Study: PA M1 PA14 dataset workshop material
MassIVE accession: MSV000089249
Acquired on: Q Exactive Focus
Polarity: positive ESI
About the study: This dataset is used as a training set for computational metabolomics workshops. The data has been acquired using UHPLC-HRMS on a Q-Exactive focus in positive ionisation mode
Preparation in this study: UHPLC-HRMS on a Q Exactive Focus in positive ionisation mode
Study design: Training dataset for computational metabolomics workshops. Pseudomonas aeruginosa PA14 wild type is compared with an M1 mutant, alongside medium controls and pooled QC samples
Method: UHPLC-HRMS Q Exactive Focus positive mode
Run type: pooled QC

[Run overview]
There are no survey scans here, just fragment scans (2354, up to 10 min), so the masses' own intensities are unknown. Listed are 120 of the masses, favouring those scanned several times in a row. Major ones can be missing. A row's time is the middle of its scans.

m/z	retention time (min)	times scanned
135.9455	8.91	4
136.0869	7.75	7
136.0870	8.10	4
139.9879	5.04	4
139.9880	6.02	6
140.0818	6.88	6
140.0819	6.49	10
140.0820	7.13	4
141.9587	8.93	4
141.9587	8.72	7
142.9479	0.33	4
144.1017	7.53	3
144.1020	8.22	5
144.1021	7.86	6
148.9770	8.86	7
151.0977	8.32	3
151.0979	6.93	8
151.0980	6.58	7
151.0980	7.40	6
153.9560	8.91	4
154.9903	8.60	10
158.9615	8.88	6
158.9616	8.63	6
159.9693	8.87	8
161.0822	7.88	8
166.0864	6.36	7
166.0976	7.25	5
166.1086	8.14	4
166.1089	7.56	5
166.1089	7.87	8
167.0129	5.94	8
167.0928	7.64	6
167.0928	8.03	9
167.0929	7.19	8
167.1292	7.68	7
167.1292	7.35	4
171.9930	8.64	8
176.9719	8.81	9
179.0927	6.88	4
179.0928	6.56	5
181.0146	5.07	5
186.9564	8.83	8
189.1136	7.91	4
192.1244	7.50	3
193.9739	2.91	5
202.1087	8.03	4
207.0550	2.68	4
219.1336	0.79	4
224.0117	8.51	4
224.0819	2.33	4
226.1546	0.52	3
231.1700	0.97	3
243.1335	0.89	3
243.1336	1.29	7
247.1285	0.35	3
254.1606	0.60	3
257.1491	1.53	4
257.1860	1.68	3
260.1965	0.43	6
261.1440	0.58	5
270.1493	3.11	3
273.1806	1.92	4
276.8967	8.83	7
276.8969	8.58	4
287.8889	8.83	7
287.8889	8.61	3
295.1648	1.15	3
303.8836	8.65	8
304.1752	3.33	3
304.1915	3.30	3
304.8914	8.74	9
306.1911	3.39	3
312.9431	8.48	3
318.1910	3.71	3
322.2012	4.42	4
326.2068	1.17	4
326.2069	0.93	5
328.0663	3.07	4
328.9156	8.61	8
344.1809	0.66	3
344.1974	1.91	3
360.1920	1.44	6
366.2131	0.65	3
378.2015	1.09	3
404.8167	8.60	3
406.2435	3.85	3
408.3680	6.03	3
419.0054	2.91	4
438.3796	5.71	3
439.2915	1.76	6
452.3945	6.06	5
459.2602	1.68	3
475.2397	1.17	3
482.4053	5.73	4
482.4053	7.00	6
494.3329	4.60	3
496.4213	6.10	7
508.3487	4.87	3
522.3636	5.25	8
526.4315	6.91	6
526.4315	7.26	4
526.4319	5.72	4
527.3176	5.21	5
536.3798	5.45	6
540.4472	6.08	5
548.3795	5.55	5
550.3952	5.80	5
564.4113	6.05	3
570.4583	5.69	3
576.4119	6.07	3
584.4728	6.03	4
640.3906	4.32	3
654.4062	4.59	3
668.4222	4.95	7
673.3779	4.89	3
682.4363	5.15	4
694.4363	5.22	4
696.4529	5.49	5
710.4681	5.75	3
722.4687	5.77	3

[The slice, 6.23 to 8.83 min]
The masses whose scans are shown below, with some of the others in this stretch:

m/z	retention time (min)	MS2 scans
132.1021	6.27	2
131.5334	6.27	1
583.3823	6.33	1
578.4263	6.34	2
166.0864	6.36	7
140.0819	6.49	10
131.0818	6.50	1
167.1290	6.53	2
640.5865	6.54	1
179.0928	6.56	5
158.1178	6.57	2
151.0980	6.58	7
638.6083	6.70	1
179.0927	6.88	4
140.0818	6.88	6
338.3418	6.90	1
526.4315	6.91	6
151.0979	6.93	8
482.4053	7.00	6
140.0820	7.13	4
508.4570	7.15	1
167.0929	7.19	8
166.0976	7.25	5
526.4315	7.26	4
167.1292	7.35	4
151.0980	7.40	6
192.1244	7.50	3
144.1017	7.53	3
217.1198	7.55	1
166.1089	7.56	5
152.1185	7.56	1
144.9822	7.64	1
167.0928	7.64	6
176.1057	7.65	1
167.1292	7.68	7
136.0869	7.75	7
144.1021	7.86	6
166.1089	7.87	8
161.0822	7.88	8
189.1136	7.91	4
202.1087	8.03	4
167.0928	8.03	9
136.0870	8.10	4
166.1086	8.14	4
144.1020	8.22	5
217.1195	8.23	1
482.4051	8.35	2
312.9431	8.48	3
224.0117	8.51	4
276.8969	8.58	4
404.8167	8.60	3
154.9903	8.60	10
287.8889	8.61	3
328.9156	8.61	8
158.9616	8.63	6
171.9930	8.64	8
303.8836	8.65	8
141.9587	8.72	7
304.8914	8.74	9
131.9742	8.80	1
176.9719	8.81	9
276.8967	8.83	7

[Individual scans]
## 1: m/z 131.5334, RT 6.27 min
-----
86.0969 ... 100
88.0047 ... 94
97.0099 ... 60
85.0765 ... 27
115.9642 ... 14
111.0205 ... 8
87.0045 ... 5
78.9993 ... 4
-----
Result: No confident formula. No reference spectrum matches.

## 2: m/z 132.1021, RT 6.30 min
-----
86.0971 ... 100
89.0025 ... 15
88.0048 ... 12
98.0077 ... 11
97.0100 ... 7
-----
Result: Likely formula C6H13NO2 ([M+H]+, ion C6H14NO2+).
Chance of each structure for C6H13NO2 [M+H]+:
  Leucine, CC(C)CC(N)C(=O)O: 0.13
  Isoleucine, CCC(C)C(N)C(=O)O: 0.06
  Norleucine, CCCCC(N)C(=O)O: 0.04
  other: 0.77
Fragment ions:
  86.0971 C5H12N+ loss of CH2O2

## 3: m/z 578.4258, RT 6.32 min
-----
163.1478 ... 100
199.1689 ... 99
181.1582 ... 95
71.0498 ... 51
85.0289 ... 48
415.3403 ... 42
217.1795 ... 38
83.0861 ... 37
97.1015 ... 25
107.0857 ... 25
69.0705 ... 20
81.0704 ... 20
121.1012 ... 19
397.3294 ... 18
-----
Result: Likely formula C30H56O9 ([M+NH4]+, ion C30H60NO9+). Likely class: Fatty Acyls.
Chance of each structure for C30H56O9 [M+NH4]+:
  CCCCCCCCCC(CC(=O)O)OC(=O)CC(CCCCCCCCC)OC1OC(C)C(O)C(O)C1O: 0.27
  other: 0.73
Fragment ions:
  69.0705 C5H9+
  71.0498 C4H7O+
  81.0704 C6H9+
  83.0861 C6H11+
  85.0289 C4H5O2+
  97.1015 C7H13+
  107.0857 C8H11+
  121.1012 C9H13+
  163.1478 C12H19+
  181.1582 C12H21O+
  199.1689 C12H23O2+
  217.1795 C12H25O3+
  415.3403 C24H47O5+ loss of C6H13NO4

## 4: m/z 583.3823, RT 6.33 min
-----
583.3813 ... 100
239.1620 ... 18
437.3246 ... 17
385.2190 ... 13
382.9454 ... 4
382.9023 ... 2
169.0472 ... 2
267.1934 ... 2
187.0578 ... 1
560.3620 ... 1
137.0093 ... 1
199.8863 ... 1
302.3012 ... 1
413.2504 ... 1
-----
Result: Appears at about the same time as scan 3, and together they fit one molecule, C30H56O9, as [M+NH4]+ there and [M+Na]+ here. That would make the ion C30H56NaO9+.
Chance of each structure for C30H56O9 [M+Na]+:
  CCCCCCCCCC(CC(=O)O)OC(=O)CC(CCCCCCCCC)OC1OC(C)C(O)C(O)C1O: 0.50
  other: 0.50
Fragment ions:
  169.0472 C6H10NaO4+
  187.0578 C6H12NaO5+
  239.1620 C12H24NaO3+
  267.1934 C14H28NaO3+
  385.2190 C18H34NaO7+ loss of C12H22O2
  413.2504 C20H38NaO7+ loss of C10H18O2
  437.3246 C24H46NaO5+ loss of C6H10O4
  583.3813 C30H56NaO9+ (precursor)

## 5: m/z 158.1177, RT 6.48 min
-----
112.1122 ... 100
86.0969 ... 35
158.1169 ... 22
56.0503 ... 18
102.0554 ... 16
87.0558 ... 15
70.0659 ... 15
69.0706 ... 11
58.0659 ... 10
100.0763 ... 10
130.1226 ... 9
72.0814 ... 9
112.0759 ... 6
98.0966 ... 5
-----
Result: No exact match. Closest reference: 2-methyl-2-(piperidin-1-yl)propanoic acid, CC(C)(C(=O)O)N1CCCCC1 ([M+H]+ 172.1332), shifted by -14.0157 (-CH2). That gives C8H15NO2 ([M+H]+). The scaffold is a hypothesis.
Fragment ions:
  56.0503 C3H6N+ loss of C5H10O2
  58.0659 C3H8N+ loss of C5H8O2
  69.0706 C5H9+ loss of C3H7NO2
  70.0659 C4H8N+ loss of C4H8O2
  72.0814 C4H10N+ loss of C4H6O2
  86.0969 C5H12N+ loss of C3H4O2
  112.1122 C7H14N+ loss of CH2O2
  158.1169 C8H16NO2+ (precursor)

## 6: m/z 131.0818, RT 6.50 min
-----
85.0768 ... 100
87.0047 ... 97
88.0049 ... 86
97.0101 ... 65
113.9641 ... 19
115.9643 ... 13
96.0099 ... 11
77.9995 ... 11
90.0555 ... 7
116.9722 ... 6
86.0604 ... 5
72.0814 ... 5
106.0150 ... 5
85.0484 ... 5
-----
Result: Best ion formula, uncertain: C5H11N2O2+. This spectrum alone may not be enough to confirm it. Much of the strong signal is not assigned to this ion.

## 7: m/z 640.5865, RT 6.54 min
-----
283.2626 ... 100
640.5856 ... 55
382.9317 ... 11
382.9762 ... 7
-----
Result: Best ion formula, uncertain: C39H78NO5+.
Fragment ions:
  283.2626 C18H35O2+
  640.5856 C39H78NO5+ (precursor)

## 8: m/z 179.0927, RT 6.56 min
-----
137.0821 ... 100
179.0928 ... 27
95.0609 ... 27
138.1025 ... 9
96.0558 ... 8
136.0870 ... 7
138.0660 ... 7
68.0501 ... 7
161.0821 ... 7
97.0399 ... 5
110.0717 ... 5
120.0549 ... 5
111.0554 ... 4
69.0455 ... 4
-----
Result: The ion is C8H11N4O+.
Fragment ions:
  68.0501 C4H6N+ loss of C4H5N3O
  69.0455 C3H5N2+ loss of C5H6N2O
  95.0609 C5H7N2+ loss of C3H4N2O
  96.0558 C4H6N3+ loss of C4H5NO
  97.0399 C4H5N2O+ loss of C4H6N2
  110.0717 C5H8N3+ loss of C3H3NO
  111.0554 C5H7N2O+ loss of C3H4N2
  120.0549 C6H6N3+ loss of C2H5NO
  136.0870 C7H10N3+ loss of HNCO
  137.0821 C6H9N4+ loss of C2H2O
  138.0660 C6H8N3O+ loss of C2H3N
  161.0821 C8H9N4+ loss of H2O
  179.0928 C8H11N4O+ (precursor)

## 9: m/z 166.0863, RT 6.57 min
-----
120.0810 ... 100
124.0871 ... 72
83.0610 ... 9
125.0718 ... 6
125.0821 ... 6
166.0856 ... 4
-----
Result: Best structure, with high confidence: Phenylalanine, NC(Cc1ccccc1)C(=O)O (C9H11NO2, [M+H]+). Likely class: Carboxylic acids and derivatives.
Chance of each structure for C9H11NO2 [M+H]+:
  Phenylalanine, NC(Cc1ccccc1)C(=O)O: 0.91
  other: 0.09
Fragment ions:
  120.0810 C8H10N+ phenylalanine immonium
  166.0856 C9H12NO2+ (precursor)

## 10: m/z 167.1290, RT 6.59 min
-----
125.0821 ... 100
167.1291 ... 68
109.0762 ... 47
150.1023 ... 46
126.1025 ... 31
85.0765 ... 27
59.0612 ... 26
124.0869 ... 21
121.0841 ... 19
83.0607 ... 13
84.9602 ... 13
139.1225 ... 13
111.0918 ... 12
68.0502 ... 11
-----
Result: The ion is C8H15N4+.
Fragment ions:
  59.0612 C2H7N2+ loss of C6H8N2
  68.0502 C4H6N+ loss of C4H9N3
  83.0607 C4H7N2+ loss of C4H8N2
  85.0765 C4H9N2+ loss of C4H6N2
  109.0762 C6H9N2+ loss of C2H6N2
  111.0918 C6H11N2+ loss of C2H4N2
  124.0869 C6H10N3+ loss of C2H5N
  125.0821 C5H9N4+ loss of C3H6
  126.1025 C6H12N3+ loss of C2H3N
  150.1023 C8H12N3+ loss of NH3
  167.1291 C8H15N4+ (precursor)

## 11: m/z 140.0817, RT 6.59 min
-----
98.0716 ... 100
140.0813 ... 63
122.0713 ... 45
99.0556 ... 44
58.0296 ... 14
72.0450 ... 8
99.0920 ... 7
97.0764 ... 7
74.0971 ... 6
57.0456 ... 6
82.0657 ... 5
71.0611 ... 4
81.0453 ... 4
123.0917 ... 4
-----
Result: The ion is C6H10N3O+.
Fragment ions:
  57.0456 C2H5N2+ loss of C4H5NO
  58.0296 C2H4NO+ loss of C4H6N2
  71.0611 C3H7N2+ loss of C3H3NO
  72.0450 C3H6NO+ loss of C3H4N2
  81.0453 C4H5N2+ loss of C2H5NO
  82.0657 C5H8N+ loss of CH2N2O
  97.0764 C5H9N2+ loss of HNCO
  98.0716 C4H8N3+ loss of C2H2O
  99.0556 C4H7N2O+ loss of C2H3N
  122.0713 C6H8N3+ loss of H2O
  140.0813 C6H10N3O+ (precursor)

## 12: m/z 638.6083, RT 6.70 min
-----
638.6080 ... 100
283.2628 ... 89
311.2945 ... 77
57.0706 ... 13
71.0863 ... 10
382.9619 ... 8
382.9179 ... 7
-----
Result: The ion is C40H80NO4+.
Fragment ions:
  57.0706 C4H9+
  71.0863 C5H11+
  283.2628 C18H35O2+
  311.2945 C20H39O2+
  638.6080 C40H80NO4+ (precursor)

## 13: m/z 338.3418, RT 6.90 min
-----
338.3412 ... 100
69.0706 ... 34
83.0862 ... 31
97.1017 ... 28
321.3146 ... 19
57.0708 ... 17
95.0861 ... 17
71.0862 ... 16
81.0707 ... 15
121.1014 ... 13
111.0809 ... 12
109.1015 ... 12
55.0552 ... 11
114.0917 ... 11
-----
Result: FA 22:1 amide, C22H43NO, [M+H]+ (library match).
Fragment ions:
  55.0552 C4H7+
  57.0708 C4H9+
  69.0706 C5H9+
  71.0862 C5H11+
  81.0707 C6H9+
  83.0862 C6H11+
  95.0861 C7H11+
  97.1017 C7H13+
  109.1015 C8H13+
  111.0809 C7H11O+
  114.0917 C6H12NO+
  121.1014 C9H13+
  321.3146 C22H41O+ loss of NH3
  338.3412 C22H44NO+ (precursor)

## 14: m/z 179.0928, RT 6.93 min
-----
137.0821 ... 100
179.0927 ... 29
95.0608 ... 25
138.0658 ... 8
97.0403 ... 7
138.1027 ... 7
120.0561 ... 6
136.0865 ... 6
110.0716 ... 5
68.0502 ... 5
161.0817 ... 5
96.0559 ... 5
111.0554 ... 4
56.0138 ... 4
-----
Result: The ion is C8H11N4O+.
Fragment ions:
  56.0138 C2H2NO+ loss of C6H9N3
  68.0502 C4H6N+ loss of C4H5N3O
  95.0608 C5H7N2+ loss of C3H4N2O
  96.0559 C4H6N3+ loss of C4H5NO
  97.0403 C4H5N2O+ loss of C4H6N2
  110.0716 C5H8N3+ loss of C3H3NO
  111.0554 C5H7N2O+ loss of C3H4N2
  120.0561 C6H6N3+ loss of C2H5NO
  136.0865 C7H10N3+ loss of HNCO
  137.0821 C6H9N4+ loss of C2H2O
  138.0658 C6H8N3O+ loss of C2H3N
  161.0817 C8H9N4+ loss of H2O
  179.0927 C8H11N4O+ (precursor)

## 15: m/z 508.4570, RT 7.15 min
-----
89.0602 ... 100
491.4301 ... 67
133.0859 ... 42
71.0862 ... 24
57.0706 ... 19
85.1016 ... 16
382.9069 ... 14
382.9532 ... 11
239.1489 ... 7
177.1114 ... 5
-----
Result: Tentatively 2-[2-[2-[2-(2-octadecoxyethoxy)ethoxy]ethoxy]ethoxy]ethanol, CCCCCCCCCCCCCCCCCCOCCOCCOCCOCCOCCO or a related isomer (C28H58O6, [M+NH4]+).
Fragment ions:
  57.0706 C4H9+
  71.0862 C5H11+
  85.1016 C6H13+
  239.1489 C10H23O6+
  491.4301 C28H59O6+ loss of NH3

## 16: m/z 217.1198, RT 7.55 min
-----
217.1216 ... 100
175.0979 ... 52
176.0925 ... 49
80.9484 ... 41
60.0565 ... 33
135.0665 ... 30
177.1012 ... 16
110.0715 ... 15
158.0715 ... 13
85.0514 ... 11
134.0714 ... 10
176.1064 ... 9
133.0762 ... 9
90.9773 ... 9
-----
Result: Low-mass fragments fit 158.0715 C9H8N3+, 135.0665 C6H7N4+, 134.0714 C7H8N3+, 110.0715 C5H8N3+. No confident formula. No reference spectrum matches.

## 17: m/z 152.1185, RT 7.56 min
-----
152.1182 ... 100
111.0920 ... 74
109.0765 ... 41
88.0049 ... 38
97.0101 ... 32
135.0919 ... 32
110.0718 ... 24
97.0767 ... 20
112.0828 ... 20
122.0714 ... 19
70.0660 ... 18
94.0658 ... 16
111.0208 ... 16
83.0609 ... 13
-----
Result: Best ion formula, uncertain: C8H14N3+. This spectrum alone may not be enough to confirm it.
Fragment ions:
  70.0660 C4H8N+ loss of C4H6N2
  83.0609 C4H7N2+ loss of C4H7N
  94.0658 C6H8N+ loss of C2H6N2
  97.0767 C5H9N2+ loss of C3H5N
  109.0765 C6H9N2+ loss of C2H5N
  110.0718 C5H8N3+ loss of C3H6
  111.0920 C6H11N2+ loss of C2H3N
  122.0714 C6H8N3+ loss of C2H6
  135.0919 C8H11N2+ loss of NH3
  152.1182 C8H14N3+ (precursor)

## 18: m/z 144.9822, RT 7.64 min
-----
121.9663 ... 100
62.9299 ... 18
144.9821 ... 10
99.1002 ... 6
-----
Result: Likely inorganic or metal-containing ion.

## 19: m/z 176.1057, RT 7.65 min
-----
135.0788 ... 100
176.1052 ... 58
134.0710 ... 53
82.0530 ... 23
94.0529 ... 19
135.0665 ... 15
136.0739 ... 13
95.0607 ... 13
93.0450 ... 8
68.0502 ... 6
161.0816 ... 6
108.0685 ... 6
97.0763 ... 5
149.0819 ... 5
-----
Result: Low-mass fragments fit 135.0665 C6H7N4+, 134.0710 C7H8N3+, 68.0502 C4H6N+. No confident formula. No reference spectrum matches.

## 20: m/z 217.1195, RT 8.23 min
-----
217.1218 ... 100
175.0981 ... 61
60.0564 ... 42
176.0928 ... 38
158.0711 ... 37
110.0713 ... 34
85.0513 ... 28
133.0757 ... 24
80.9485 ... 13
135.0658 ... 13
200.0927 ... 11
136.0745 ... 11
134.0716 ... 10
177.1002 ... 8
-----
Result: Losses from the precursor: NH3 to 200.0927. Low-mass fragments fit 158.0711 C9H8N3+, 110.0713 C5H8N3+. No confident formula. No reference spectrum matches.

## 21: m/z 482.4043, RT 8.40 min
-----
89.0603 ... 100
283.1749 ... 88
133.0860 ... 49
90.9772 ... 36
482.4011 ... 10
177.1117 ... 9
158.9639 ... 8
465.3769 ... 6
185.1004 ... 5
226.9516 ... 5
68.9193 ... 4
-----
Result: Likely formula C25H52O7 ([M+NH4]+, ion C25H56NO7+). Likely class: Organooxygen compounds.
Chance of each structure for C25H52O7 [M+NH4]+:
  CCCCCCCCCCCCCOCCOCCOCCOCCOCCOCCO: 0.23
  CCCCCCCCCCCC(C)OCCOCCOCCOCCOCCOCCO (in silico): 0.09
  other: 0.68
Fragment ions:
  283.1749 C12H27O7+ loss of C13H29N
  465.3769 C25H53O7+ loss of NH3
  482.4011 C25H56NO7+ (precursor)

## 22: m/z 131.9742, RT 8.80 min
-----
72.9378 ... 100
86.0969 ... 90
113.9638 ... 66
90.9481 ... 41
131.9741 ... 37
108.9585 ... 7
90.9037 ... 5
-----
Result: Probably not a sample metabolite as such: iron adduct ion, FeC2H6NO2+.

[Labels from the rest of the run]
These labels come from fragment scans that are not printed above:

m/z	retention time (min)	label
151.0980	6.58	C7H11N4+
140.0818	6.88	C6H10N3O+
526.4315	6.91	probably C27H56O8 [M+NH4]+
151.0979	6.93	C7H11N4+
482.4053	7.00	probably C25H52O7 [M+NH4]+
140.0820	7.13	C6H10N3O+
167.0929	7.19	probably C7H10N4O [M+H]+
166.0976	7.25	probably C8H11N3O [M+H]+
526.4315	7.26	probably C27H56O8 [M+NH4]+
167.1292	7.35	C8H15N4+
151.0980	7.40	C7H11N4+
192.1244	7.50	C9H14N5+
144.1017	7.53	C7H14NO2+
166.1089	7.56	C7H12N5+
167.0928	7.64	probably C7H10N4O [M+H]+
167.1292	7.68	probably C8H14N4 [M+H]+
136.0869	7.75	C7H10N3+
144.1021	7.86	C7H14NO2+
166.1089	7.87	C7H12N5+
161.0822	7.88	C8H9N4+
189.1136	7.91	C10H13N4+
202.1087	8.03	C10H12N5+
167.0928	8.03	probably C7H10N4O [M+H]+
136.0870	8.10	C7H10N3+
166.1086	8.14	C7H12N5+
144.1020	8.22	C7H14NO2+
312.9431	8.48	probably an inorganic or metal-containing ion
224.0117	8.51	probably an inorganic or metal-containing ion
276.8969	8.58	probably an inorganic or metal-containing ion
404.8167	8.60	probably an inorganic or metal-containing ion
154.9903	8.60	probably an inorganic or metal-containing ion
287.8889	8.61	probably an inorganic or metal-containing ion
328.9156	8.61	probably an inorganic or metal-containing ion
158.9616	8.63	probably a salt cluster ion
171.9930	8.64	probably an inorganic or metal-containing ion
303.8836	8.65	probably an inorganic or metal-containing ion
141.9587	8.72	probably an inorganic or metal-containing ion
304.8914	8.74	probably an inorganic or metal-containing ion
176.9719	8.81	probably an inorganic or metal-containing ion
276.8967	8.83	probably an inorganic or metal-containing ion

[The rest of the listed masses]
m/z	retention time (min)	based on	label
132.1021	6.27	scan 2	probably C6H13NO2 [M+H]+
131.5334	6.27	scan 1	unknown
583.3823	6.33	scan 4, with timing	probably [M+Na]+ of the molecule that gives 578.4263 (C30H56O9)
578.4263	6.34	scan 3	probably C30H56O9 [M+NH4]+
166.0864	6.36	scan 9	Phenylalanine, C9H11NO2 [M+H]+
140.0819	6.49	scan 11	C6H10N3O+
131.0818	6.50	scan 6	tentatively C5H11N2O2+ (the spectrum may be mixed)
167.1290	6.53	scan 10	C8H15N4+
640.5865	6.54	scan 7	tentatively C39H78NO5+
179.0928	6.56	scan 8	C8H11N4O+
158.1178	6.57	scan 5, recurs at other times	probably C8H15NO2 [M+H]+ (perhaps background, or a peak's tail)
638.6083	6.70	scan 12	C40H80NO4+
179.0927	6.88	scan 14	C8H11N4O+
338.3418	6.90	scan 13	putatively FA 22:1 amide, C22H43NO [M+H]+, usually a lab contaminant
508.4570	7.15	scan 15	tentatively 2-[2-[2-[2-(2-octadecoxyethoxy)ethoxy]ethoxy]ethoxy]ethanol or an isomer, C28H58O6 [M+NH4]+, usually a lab contaminant
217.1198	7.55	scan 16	unknown
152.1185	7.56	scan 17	tentatively C8H14N3+
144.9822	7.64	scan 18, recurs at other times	probably an inorganic or metal-containing ion (perhaps background, or a peak's tail)
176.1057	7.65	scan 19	unknown
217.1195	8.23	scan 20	unknown
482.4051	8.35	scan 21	probably C25H52O7 [M+NH4]+
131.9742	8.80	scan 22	probably an iron adduct ion

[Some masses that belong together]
- At 6.34 min, 2 masses probably come from one molecule, C30H56O9: 578.4263 [M+NH4]+ and 583.3823 [M+Na]+.